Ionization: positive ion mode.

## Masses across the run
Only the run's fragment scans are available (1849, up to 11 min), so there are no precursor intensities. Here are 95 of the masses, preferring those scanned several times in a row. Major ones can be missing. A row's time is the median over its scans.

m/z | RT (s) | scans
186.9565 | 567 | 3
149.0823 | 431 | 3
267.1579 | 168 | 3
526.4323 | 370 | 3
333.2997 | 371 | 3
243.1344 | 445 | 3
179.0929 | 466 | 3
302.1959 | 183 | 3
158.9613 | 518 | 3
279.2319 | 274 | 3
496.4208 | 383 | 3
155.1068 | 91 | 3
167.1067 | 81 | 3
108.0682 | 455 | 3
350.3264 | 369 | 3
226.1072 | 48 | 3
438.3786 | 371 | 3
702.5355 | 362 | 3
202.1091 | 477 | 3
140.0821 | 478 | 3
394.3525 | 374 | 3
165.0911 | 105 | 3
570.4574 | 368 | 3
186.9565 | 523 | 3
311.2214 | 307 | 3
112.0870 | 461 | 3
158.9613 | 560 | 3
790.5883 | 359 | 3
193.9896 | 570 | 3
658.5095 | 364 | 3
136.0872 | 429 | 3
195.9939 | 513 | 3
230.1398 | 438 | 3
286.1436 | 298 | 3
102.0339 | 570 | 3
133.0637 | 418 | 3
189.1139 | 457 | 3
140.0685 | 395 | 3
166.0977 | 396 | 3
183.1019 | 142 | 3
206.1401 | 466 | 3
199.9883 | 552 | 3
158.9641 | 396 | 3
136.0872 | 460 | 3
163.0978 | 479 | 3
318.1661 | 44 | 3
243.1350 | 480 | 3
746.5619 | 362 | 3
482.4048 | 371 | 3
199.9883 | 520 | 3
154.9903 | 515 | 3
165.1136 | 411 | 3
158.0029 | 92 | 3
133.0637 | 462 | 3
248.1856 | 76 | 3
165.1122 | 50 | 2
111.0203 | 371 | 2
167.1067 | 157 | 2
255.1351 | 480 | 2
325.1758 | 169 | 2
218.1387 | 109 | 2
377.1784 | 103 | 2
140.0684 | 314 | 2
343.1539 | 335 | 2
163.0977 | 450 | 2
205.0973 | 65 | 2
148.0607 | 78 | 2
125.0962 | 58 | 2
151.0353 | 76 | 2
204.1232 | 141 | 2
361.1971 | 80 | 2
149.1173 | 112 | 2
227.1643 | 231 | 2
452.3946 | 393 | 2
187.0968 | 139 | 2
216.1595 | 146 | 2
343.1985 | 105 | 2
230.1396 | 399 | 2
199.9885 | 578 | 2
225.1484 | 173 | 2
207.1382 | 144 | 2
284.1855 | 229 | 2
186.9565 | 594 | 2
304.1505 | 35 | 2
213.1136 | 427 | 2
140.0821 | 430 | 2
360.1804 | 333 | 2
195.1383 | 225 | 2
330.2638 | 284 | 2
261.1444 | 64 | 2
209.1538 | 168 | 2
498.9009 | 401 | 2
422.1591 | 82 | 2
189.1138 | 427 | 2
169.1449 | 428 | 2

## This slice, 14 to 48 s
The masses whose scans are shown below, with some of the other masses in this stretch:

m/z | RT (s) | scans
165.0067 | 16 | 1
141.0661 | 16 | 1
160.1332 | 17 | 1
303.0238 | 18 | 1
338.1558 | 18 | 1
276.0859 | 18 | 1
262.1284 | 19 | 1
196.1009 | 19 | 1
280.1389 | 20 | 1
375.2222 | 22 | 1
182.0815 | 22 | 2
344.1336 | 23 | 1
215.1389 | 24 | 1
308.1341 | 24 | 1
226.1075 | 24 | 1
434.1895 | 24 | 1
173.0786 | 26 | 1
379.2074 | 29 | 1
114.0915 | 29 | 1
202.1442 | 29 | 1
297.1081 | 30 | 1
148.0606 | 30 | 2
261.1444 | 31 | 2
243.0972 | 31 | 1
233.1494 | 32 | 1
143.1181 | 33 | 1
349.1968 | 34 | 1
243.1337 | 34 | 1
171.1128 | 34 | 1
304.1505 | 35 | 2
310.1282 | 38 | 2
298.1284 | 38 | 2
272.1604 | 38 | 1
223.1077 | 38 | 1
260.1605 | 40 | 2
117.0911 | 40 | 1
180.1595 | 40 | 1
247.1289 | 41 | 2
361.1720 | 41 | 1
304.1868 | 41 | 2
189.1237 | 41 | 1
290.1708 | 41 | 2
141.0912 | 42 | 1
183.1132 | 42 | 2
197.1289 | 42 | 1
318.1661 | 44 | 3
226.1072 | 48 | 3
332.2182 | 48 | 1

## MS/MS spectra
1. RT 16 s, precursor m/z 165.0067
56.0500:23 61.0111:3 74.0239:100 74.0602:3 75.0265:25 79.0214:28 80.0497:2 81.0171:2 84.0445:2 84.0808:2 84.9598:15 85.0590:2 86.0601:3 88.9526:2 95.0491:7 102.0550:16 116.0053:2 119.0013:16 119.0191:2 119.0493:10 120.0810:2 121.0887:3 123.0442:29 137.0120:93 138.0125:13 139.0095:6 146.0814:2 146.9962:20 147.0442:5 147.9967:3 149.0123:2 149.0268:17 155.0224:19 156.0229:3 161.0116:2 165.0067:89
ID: Ion formula C5H6KN2O2+; adduct and structure open. May be an in-source fragment. Estimated probability 0.98.
Peak assignments: 165.0067: C5H6KN2O2+ precursor | 146.9962: C5H4KN2O+ loss of H2O | 137.0120: C4H6KN2O+ loss of CO | 119.0013: C4H4KN2+ loss of CH2O2 | 74.0239: C2H4NO2+ loss of C3H2KN | 56.0500: C3H6N+

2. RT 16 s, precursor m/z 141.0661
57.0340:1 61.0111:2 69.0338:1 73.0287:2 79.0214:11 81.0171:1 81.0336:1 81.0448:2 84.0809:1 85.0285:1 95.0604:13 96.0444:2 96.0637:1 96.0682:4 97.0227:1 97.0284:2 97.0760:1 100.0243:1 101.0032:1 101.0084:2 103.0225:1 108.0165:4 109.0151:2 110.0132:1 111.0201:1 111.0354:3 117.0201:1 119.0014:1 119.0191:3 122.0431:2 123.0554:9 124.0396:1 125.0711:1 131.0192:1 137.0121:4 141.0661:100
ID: Ion C6H9N2O2+, likely [M+H]+ of C6H8N2O2; structure open. Estimated probability 0.96.
Peak assignments: 141.0661: C6H9N2O2+ precursor | 124.0396: C6H6NO2+ loss of NH3 | 123.0554: C6H7N2O+ loss of H2O | 109.0151: C5H3NO2+• | 97.0760: C5H9N2+ loss of CO2 | 97.0284: C5H5O2+ loss of CH4N2 | 96.0444: C5H6NO+ loss of CH3NO | 95.0604: C5H7N2+ loss of CH2O2 | 85.0285: C4H5O2+ loss of C2H4N2 | 81.0448: C4H5N2+ loss of C2H4O2 | 81.0336: C5H5O+ loss of CH4N2O | 73.0287: C3H5O2+ loss of C3H4N2 | 69.0338: C4H5O+ loss of C2H4N2O | 57.0340: C3H5O+ loss of C3H4N2O

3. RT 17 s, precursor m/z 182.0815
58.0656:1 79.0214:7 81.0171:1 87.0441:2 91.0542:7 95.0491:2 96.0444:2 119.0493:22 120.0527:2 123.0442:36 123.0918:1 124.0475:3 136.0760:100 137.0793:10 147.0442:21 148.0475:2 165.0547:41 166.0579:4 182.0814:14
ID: [M+H]+ of Tyrosine (C9H11NO3); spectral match. c1cc(O)ccc1CC(N)C(=O)O.
Peak assignments: 182.0814: C9H12NO3+ precursor | 165.0547: C9H9O3+ loss of NH3 | 147.0442: C9H7O2+ loss of H2O + NH3 | 136.0760: C8H10NO+ loss of CH2O2 | 123.0442: C7H7O2+ loss of C2H5NO | 119.0493: C8H7O+ loss of CH5NO2 | 95.0491: C6H7O+ loss of C3H5NO2 | 91.0542: C7H7+ loss of C2H5NO3

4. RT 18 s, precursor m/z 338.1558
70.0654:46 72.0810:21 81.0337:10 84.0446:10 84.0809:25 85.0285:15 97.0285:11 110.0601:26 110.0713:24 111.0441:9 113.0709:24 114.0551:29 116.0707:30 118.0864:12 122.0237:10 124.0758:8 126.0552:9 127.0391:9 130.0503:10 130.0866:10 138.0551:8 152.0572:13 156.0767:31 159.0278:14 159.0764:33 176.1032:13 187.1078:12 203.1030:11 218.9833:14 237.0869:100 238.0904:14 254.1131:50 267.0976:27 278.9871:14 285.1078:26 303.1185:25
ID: Tentative composition C12H24N3O8+. Estimated probability 0.61.
Peak assignments: 303.1185: C12H19N2O7+ loss of H2O + NH3 | 285.1078: C12H17N2O6+ loss of 2 H2O + NH3 | 267.0976: C12H15N2O5+ | 254.1131: C11H16N3O4+ | 237.0869: C11H13N2O4+ | 203.1030: C8H15N2O4+ | 187.1078: C8H15N2O3+ | 176.1032: C6H14N3O3+ | 159.0764: C6H11N2O3+ | 159.0278: C4H5N3O4+• | 156.0767: C6H10N3O2+ | 152.0572: C7H8N2O2+• | 138.0551: C7H8NO2+ | 130.0866: C6H12NO2+ | 130.0503: C5H8NO3+ | 127.0391: C6H7O3+ | 126.0552: C6H8NO2+ | 124.0758: C7H10NO+ | 122.0237: C6H4NO2+ | 118.0864: C5H12NO2+ | 116.0707: C5H10NO2+ | 114.0551: C5H8NO2+ | 113.0709: C5H9N2O+ | 111.0441: C6H7O2+ | 110.0713: C5H8N3+ | 110.0601: C6H8NO+ | 97.0285: C5H5O2+ | 85.0285: C4H5O2+ | 84.0809: C5H10N+ | 84.0446: C4H6NO+ | 81.0337: C5H5O+ | 72.0810: C4H10N+ | 70.0654: C4H8N+

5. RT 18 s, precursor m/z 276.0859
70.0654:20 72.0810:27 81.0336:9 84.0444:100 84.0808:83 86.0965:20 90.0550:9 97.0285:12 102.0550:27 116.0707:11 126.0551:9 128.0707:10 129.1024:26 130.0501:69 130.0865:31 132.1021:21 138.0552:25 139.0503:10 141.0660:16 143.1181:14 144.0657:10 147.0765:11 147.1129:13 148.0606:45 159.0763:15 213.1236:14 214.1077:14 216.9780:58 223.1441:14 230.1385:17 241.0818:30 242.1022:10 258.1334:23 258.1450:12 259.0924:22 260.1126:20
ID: Low-mass fragments fit 159.0763 C6H11N2O3+, 148.0606 C5H10NO4+, 147.1129 C6H15N2O2+, 147.0765 C5H11N2O3+, 144.0657 C6H10NO3+, 143.1181 C7H15N2O+, 141.0660 C6H9N2O2+, 139.0503 C6H7N2O2+, 138.0552 C7H8NO2+, 132.1021 C6H14NO2+, 130.0865 C6H12NO2+, 130.0501 C5H8NO3+, 129.1024 C6H13N2O+, 128.0707 C6H10NO2+, 126.0551 C6H8NO2+, 116.0707 C5H10NO2+, 102.0550 C4H8NO2+, 97.0285 C5H5O2+, 90.0550 C3H8NO2+, 86.0965 C5H12N+, 84.0808 C5H10N+, 84.0444 C4H6NO+, 81.0336 C5H5O+, 72.0810 C4H10N+, 70.0654 C4H8N+. Formula candidates: C14H14NO5+ 0.11.

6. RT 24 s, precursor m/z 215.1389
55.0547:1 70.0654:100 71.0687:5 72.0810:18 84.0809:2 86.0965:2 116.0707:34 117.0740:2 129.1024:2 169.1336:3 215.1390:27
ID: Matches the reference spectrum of H-Pro-Val-OH. Formula C10H18N2O3, ion [M+H]+, structure CC(C)C(NC(=O)C1CCCN1)C(=O)O.
Peak assignments: 215.1390: C10H19N2O3+ precursor | 169.1336: C9H17N2O+ loss of CH2O2 | 129.1024: C6H13N2O+ loss of C4H6O2 | 116.0707: C5H10NO2+ (piece *NC(C(=O)O)C(C)C) | 86.0965: C5H12N+ | 84.0809: C5H10N+ | 72.0810: C4H10N+ valine immonium | 70.0654: C4H8N+ pyrrolinium (proline/pyrrolidine immonium) | 55.0547: C4H7+

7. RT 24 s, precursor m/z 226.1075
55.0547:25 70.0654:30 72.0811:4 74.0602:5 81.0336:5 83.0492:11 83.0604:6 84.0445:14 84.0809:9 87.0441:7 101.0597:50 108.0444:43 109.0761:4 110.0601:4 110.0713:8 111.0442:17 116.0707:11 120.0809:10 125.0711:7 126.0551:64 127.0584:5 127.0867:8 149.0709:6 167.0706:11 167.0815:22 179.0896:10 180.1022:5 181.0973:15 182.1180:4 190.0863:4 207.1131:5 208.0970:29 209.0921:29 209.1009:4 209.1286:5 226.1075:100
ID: Ion formula C11H16NO4+; adduct and structure open. Estimated probability 1.00.
Peak assignments: 226.1075: C11H16NO4+ precursor | 208.0970: C11H14NO3+ loss of H2O | 190.0863: C11H12NO2+ loss of 2 H2O | 182.1180: C10H16NO2+ loss of CO2 | 180.1022: C10H14NO2+ loss of CH2O2 | 167.0706: C9H11O3+ loss of C2H5NO | 126.0551: C6H8NO2+ | 120.0809: C8H10N+ | 116.0707: C5H10NO2+ | 111.0442: C6H7O2+ | 110.0601: C6H8NO+ | 108.0444: C6H6NO+ | 101.0597: C5H9O2+ | 87.0441: C4H7O2+ | 84.0809: C5H10N+ | 84.0445: C4H6NO+ | 83.0492: C5H7O+ | 81.0336: C5H5O+ | 74.0602: C3H8NO+ | 72.0811: C4H10N+ | 70.0654: C4H8N+ | 55.0547: C4H7+

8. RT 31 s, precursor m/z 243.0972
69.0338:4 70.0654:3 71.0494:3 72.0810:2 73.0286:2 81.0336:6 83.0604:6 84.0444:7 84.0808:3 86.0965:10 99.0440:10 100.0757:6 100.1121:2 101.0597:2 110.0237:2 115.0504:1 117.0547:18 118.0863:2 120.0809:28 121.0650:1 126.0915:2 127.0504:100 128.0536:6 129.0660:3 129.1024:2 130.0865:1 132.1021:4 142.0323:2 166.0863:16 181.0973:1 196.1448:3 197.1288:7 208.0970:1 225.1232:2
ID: Ion C10H15N2O5+, likely [M+H]+ of C10H14N2O5; structure open. Estimated probability 0.79.
Ranked candidates for C10H14N2O5 [M+H]+: Thymidine, Cc1cn(C2CC(O)C(CO)O2)c(=O)[nH]c1=O 20% | 5-Methyl-3-deoxyuridine, Cc1cn(C2OC(CO)CC2O)c(=O)[nH]c1=O 3% | something else 77%
Peak assignments: 166.0863: C9H12NO2+ loss of CH3NO3 | 127.0504: C5H7N2O2+ | 120.0809: C8H10N+ | 117.0547: C5H9O3+ | 100.0757: C5H10NO+ | 99.0440: C5H7O2+ | 86.0965: C5H12N+ | 84.0444: C4H6NO+ | 83.0604: C4H7N2+ | 81.0336: C5H5O+

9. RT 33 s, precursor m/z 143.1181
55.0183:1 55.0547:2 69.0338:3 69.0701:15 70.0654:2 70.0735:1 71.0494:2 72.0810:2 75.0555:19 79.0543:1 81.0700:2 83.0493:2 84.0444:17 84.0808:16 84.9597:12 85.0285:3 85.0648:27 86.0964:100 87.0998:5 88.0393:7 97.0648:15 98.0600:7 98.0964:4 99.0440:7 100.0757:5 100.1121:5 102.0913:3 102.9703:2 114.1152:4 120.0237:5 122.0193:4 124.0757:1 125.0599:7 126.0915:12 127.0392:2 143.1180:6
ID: Ion formula C7H15N2O+; adduct and structure open. Estimated probability 0.94.
Peak assignments: 143.1180: C7H15N2O+ precursor | 126.0915: C7H12NO+ loss of NH3 | 100.1121: C6H14N+ loss of HNCO | 100.0757: C5H10NO+ loss of C2H5N | 98.0600: C5H8NO+ loss of C2H7N | 97.0648: C6H9O+ loss of CH6N2 | 86.0964: C5H12N+ loss of C2H3NO | 85.0648: C5H9O+ loss of C2H6N2 | 84.0808: C5H10N+ loss of C2H5NO | 84.0444: C4H6NO+ loss of C3H9N | 75.0555: C2H7N2O+ loss of C5H8 | 69.0701: C5H9+ loss of C2H6N2O

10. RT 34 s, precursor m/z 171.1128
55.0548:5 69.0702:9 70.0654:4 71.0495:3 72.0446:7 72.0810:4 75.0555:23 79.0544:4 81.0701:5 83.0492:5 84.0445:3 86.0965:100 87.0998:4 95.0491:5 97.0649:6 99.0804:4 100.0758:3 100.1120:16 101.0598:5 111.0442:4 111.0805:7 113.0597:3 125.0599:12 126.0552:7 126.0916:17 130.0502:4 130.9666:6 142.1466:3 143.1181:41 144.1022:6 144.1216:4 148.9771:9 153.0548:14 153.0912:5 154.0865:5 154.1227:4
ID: Ion formula C8H15N2O2+; adduct and structure open. Estimated probability 1.00.
Peak assignments: 154.0865: C8H12NO2+ loss of NH3 | 144.1022: C7H14NO2+ loss of HCN | 143.1181: C7H15N2O+ loss of CO | 126.0916: C7H12NO+ loss of CH3NO | 126.0552: C6H8NO2+ loss of C2H7N | 125.0599: C7H9O2+ loss of CH6N2 | 111.0805: C7H11O+ loss of CH4N2O | 101.0598: C5H9O2+ loss of C3H6N2 | 100.1120: C6H14N+ loss of C2HNO2 | 97.0649: C6H9O+ loss of C2H6N2O | 95.0491: C6H7O+ loss of C2H8N2O | 86.0965: C5H12N+ loss of C3H3NO2 | 83.0492: C5H7O+ loss of C3H8N2O | 81.0701: C6H9+ loss of C2H6N2O2 | 75.0555: C2H7N2O+ loss of C6H8O | 72.0810: C4H10N+ loss of C4H5NO2 | 72.0446: C3H6NO+ loss of C5H9NO | 70.0654: C4H8N+ | 69.0702: C5H9+ | 55.0548: C4H7+

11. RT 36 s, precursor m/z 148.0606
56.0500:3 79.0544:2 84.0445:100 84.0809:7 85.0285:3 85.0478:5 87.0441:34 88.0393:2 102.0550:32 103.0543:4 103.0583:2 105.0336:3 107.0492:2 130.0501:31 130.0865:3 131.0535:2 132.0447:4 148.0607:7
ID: Neutral formula C5H9NO4 ([M+H]+); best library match glutamic acid, SMILES NC(CCC(=O)O)C(=O)O. (Organic acids and derivatives > Carboxylic acids and derivatives).
Peak assignments: 148.0607: C5H10NO4+ precursor | 130.0501: C5H8NO3+ loss of H2O | 102.0550: C4H8NO2+ loss of CH2O2 | 85.0285: C4H5O2+ loss of CH5NO2 | 84.0445: C4H6NO+ loss of CH2O2 + H2O | 56.0500: C3H6N+ loss of C2H4O4

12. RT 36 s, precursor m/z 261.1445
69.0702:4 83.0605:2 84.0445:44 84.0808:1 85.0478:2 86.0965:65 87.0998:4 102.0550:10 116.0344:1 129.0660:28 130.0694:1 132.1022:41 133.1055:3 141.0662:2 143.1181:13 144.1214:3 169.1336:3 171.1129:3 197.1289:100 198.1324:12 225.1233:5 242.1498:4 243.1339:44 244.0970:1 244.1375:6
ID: Ion C11H21N2O5+, likely [M+H]+ of C11H20N2O5; structure open. Estimated probability 0.98. Class: Carboxylic acids and derivatives.
Ranked candidates for C11H20N2O5 [M+H]+: glutamylisoleucine, CCC(C)C(NC(=O)C(N)CCC(=O)O)C(=O)O 43% | Glu-Leu, CC(C)CC(NC(=O)C(N)CCC(=O)O)C(=O)O 3% | gamma-Glu-Ile, CCC(C)C(NC(=O)CCC(N)C(=O)O)C(=O)O 3% | something else 51%
Peak assignments: 243.1339: C11H19N2O4+ loss of H2O | 225.1233: C11H17N2O3+ loss of 2 H2O | 197.1289: C10H17N2O2+ loss of CH2O2 + H2O | 143.1181: C7H15N2O+ | 132.1022: C6H14NO2+ | 129.0660: C5H9N2O2+ | 102.0550: C4H8NO2+ | 86.0965: C5H12N+ | 84.0445: C4H6NO+

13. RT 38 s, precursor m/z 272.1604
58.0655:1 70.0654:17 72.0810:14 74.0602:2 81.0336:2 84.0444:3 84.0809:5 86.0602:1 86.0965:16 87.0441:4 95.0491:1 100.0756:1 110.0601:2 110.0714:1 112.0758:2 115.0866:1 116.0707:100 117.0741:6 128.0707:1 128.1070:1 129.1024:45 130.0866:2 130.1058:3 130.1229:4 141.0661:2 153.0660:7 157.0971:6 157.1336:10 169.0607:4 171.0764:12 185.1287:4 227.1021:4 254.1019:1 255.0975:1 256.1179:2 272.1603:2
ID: Level 3: related to the [M+H]+ ion of Valylproline, CC(C)C(N)C(=O)N1CCCC1C(=O)O, with +C2H3NO (+57.0215 Da). Formula C12H21N3O4, [M+H]+. The scaffold is a hypothesis.
Peak assignments: 272.1603: C12H22N3O4+ precursor | 227.1021: C10H15N2O4+ loss of C2H7N | 169.0607: C7H9N2O3+ | 141.0661: C6H9N2O2+ | 130.0866: C6H12NO2+ | 129.1024: C6H13N2O+ | 116.0707: C5H10NO2+ | 112.0758: C6H10NO+ | 86.0965: C5H12N+ | 84.0809: C5H10N+ | 84.0444: C4H6NO+ | 74.0602: C3H8NO+ | 72.0810: C4H10N+ | 70.0654: C4H8N+

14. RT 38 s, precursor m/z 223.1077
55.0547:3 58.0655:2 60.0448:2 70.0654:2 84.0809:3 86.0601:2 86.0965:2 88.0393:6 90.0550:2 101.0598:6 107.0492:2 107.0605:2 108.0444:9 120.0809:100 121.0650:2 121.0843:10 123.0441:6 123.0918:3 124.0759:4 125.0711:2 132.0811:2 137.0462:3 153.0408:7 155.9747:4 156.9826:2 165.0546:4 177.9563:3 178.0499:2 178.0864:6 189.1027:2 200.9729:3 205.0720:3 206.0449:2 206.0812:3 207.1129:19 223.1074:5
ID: Ion C11H15N2O3+, likely [M+H]+ of C11H14N2O3; structure open. Estimated probability 0.91. Class: Carboxylic acids and derivatives.
Peak assignments: 223.1074: C11H15N2O3+ precursor | 178.0864: C10H12NO2+ loss of CH3NO | 123.0441: C7H7O2+ | 120.0809: C8H10N+ | 108.0444: C6H6NO+ | 101.0598: C5H9O2+ | 88.0393: C3H6NO2+

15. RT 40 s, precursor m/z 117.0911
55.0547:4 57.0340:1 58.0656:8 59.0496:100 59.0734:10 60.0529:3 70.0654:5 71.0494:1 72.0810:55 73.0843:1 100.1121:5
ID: Ion formula C6H13O2+; adduct and structure open. Estimated probability 1.00.
Peak assignments: 59.0496: C3H7O+ loss of C3H6O | 55.0547: C4H7+ loss of C2H6O2

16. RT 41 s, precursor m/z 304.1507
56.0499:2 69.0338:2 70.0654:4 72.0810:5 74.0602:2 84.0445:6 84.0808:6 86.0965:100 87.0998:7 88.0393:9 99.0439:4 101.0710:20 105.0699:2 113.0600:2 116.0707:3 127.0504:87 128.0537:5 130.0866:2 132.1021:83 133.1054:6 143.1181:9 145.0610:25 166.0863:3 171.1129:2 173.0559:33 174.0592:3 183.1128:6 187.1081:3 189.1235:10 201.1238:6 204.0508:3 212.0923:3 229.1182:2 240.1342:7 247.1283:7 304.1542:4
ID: Ion C12H22N3O6+, likely [M+H]+ of C12H21N3O6; structure open. Estimated probability 0.97.
Ranked candidates for C12H21N3O6 [M+H]+: Gly-Asp-Leu, CC(C)CC(NC(=O)C(CC(=O)O)NC(=O)CN)C(=O)O 11% | Gly-Asp-Ile, CCC(C)C(NC(=O)C(CC(=O)O)NC(=O)CN)C(=O)O 11% | something else 78%
Peak assignments: 304.1542: C12H22N3O6+ precursor | 247.1283: C10H19N2O5+ loss of C2H3NO | 240.1342: C11H18N3O3+ loss of CH2O2 + H2O | 201.1238: C9H17N2O3+ | 189.1235: C8H17N2O3+ | 183.1128: C9H15N2O2+ | 173.0559: C6H9N2O4+ | 145.0610: C5H9N2O3+ | 143.1181: C7H15N2O+ | 132.1021: C6H14NO2+ | 127.0504: C5H7N2O2+ | 101.0710: C4H9N2O+ | 88.0393: C3H6NO2+ | 86.0965: C5H12N+ | 84.0808: C5H10N+ | 84.0445: C4H6NO+ | 72.0810: C4H10N+

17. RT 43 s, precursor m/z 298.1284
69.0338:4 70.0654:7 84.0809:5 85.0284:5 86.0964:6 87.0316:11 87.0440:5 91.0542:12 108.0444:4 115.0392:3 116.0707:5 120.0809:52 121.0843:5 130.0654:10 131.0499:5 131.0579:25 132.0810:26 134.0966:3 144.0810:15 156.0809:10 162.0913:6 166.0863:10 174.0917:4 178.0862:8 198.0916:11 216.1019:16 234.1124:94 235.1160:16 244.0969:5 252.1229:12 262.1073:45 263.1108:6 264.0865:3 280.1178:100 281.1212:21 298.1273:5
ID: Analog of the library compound (O=CC(NC(Cc1ccccc1)C(=O)O)C(O)C(O)C(O)CO); mass difference -30.0106, -CH2O. So [M+H]+ of C14H19NO6. Treat the relationship as a lead only.
Peak assignments: 298.1273: C14H20NO6+ precursor | 280.1178: C14H18NO5+ loss of H2O | 262.1073: C14H16NO4+ loss of 2 H2O | 252.1229: C13H18NO4+ loss of CH2O2 | 244.0969: C14H14NO3+ loss of 3 H2O | 234.1124: C13H16NO3+ loss of CH2O2 + H2O | 216.1019: C13H14NO2+ | 198.0916: C13H12NO+ | 178.0862: C10H12NO2+ | 174.0917: C11H12NO+ | 166.0863: C9H12NO2+ | 162.0913: C10H12NO+ | 156.0809: C11H10N+ | 144.0810: C10H10N+ | 132.0810: C9H10N+ | 131.0499: C9H7O+ | 130.0654: C9H8N+ | 120.0809: C8H10N+ | 91.0542: C7H7+ | 87.0440: C4H7O2+ | 85.0284: C4H5O2+ | 69.0338: C4H5O+

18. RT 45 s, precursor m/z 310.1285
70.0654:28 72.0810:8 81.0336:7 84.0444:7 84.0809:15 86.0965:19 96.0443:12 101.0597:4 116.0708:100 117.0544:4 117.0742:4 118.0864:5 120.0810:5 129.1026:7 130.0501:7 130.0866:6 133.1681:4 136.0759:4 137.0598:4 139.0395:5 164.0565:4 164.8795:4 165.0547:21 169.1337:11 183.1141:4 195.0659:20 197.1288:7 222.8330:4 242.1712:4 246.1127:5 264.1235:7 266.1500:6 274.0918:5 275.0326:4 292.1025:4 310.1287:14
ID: Ion C15H20NO6+, likely [M+H]+ of C15H19NO6; structure open. Estimated probability 0.96. Class: Carboxylic acids and derivatives.
Peak assignments: 310.1287: C15H20NO6+ precursor | 264.1235: C14H18NO4+ loss of CH2O2 | 246.1127: C14H16NO3+ loss of CH2O2 + H2O | 195.0659: C10H11O4+ | 165.0547: C9H9O3+ | 139.0395: C7H7O3+ | 136.0759: C8H10NO+ | 130.0866: C6H12NO2+ | 130.0501: C5H8NO3+ | 120.0810: C8H10N+ | 118.0864: C5H12NO2+ | 116.0708: C5H10NO2+ | 101.0597: C5H9O2+ | 96.0443: C5H6NO+ | 86.0965: C5H12N+ | 84.0809: C5H10N+ | 84.0444: C4H6NO+ | 81.0336: C5H5O+ | 72.0810: C4H10N+ | 70.0654: C4H8N+

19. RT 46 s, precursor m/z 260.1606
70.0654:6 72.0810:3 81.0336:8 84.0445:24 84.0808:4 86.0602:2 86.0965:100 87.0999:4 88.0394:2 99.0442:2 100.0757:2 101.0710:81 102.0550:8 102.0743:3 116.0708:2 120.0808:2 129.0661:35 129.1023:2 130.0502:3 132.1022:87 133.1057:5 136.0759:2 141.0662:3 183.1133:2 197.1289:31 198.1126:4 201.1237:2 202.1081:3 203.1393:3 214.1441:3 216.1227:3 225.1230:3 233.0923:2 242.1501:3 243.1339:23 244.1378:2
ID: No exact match. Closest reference: gamma-Glutamylleucine, CC(C)CC(NC(=O)CCC(N)C(=O)O)C(=O)O ([M+H]+ 261.1445), shifted by -0.9840 (+HN -O). That gives C11H21N3O4 ([M+H]+). Treat the relationship as a lead only.
Peak assignments: 243.1339: C11H19N2O4+ loss of NH3 | 242.1501: C11H20N3O3+ loss of H2O | 198.1126: C10H16NO3+ loss of CH6N2O | 197.1289: C10H17N2O2+ loss of CH5NO2 | 141.0662: C6H9N2O2+ | 132.1022: C6H14NO2+ | 130.0502: C5H8NO3+ | 129.0661: C5H9N2O2+ | 102.0550: C4H8NO2+ | 101.0710: C4H9N2O+ | 86.0965: C5H12N+ | 86.0602: C4H8NO+ | 84.0445: C4H6NO+

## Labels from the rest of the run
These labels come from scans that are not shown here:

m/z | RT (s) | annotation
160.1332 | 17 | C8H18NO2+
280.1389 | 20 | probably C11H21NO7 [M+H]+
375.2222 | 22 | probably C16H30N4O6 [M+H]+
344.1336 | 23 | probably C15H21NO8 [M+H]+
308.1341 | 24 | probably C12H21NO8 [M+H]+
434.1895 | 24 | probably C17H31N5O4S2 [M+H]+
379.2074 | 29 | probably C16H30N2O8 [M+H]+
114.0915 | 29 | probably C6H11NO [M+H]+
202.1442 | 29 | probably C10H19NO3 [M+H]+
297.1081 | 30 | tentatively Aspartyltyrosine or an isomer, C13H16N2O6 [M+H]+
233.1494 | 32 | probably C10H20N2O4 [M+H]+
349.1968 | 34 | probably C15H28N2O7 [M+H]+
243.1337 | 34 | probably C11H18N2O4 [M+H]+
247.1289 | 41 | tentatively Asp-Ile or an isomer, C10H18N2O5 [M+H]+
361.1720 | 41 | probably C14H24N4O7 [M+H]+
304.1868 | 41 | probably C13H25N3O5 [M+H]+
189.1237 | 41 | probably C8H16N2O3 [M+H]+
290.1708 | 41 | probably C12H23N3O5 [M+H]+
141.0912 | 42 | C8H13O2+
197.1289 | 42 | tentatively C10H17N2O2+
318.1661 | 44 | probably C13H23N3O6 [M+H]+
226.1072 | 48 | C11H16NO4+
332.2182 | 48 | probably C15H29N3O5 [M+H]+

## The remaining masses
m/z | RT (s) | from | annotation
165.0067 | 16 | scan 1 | probably C5H6KN2O2+
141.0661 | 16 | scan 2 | probably C6H8N2O2 [M+H]+
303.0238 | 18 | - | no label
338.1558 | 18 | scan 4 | tentatively C12H24N3O8+
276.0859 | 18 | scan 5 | no label
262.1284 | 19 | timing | probably [M+H-H2O]+ of the molecule that gives 280.1389 (C11H21NO7)
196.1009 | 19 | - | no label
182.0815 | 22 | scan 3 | putatively Tyrosine, C9H11NO3 [M+H]+
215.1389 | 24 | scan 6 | putatively H-Pro-Val-OH, C10H18N2O3 [M+H]+
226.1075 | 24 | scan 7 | C11H16NO4+
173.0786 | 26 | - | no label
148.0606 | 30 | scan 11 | putatively glutamic acid, C5H9NO4 [M+H]+
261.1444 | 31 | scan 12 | probably C11H20N2O5 [M+H]+
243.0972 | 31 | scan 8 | probably C10H14N2O5 [M+H]+
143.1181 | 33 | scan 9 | C7H15N2O+
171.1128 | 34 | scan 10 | C8H15N2O2+
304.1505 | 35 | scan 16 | probably C12H21N3O6 [M+H]+
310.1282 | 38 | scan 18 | probably C15H19NO6 [M+H]+
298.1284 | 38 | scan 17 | probably C14H19NO6 [M+H]+
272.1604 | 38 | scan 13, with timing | probably [M+H-H2O]+ of the molecule that gives 290.1708 (C12H23N3O5)
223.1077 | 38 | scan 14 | probably C11H14N2O3 [M+H]+
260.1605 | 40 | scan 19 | probably C11H21N3O4 [M+H]+
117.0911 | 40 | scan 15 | C6H13O2+
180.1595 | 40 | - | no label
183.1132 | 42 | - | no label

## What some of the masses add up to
- At 20 s, 2 masses probably come from one molecule, C11H21NO7: 280.1389 [M+H]+ and 262.1284 [M+H-H2O]+.
- At 41 s, 2 masses probably come from one molecule, C12H23N3O5: 290.1708 [M+H]+ and 272.1604 [M+H-H2O]+.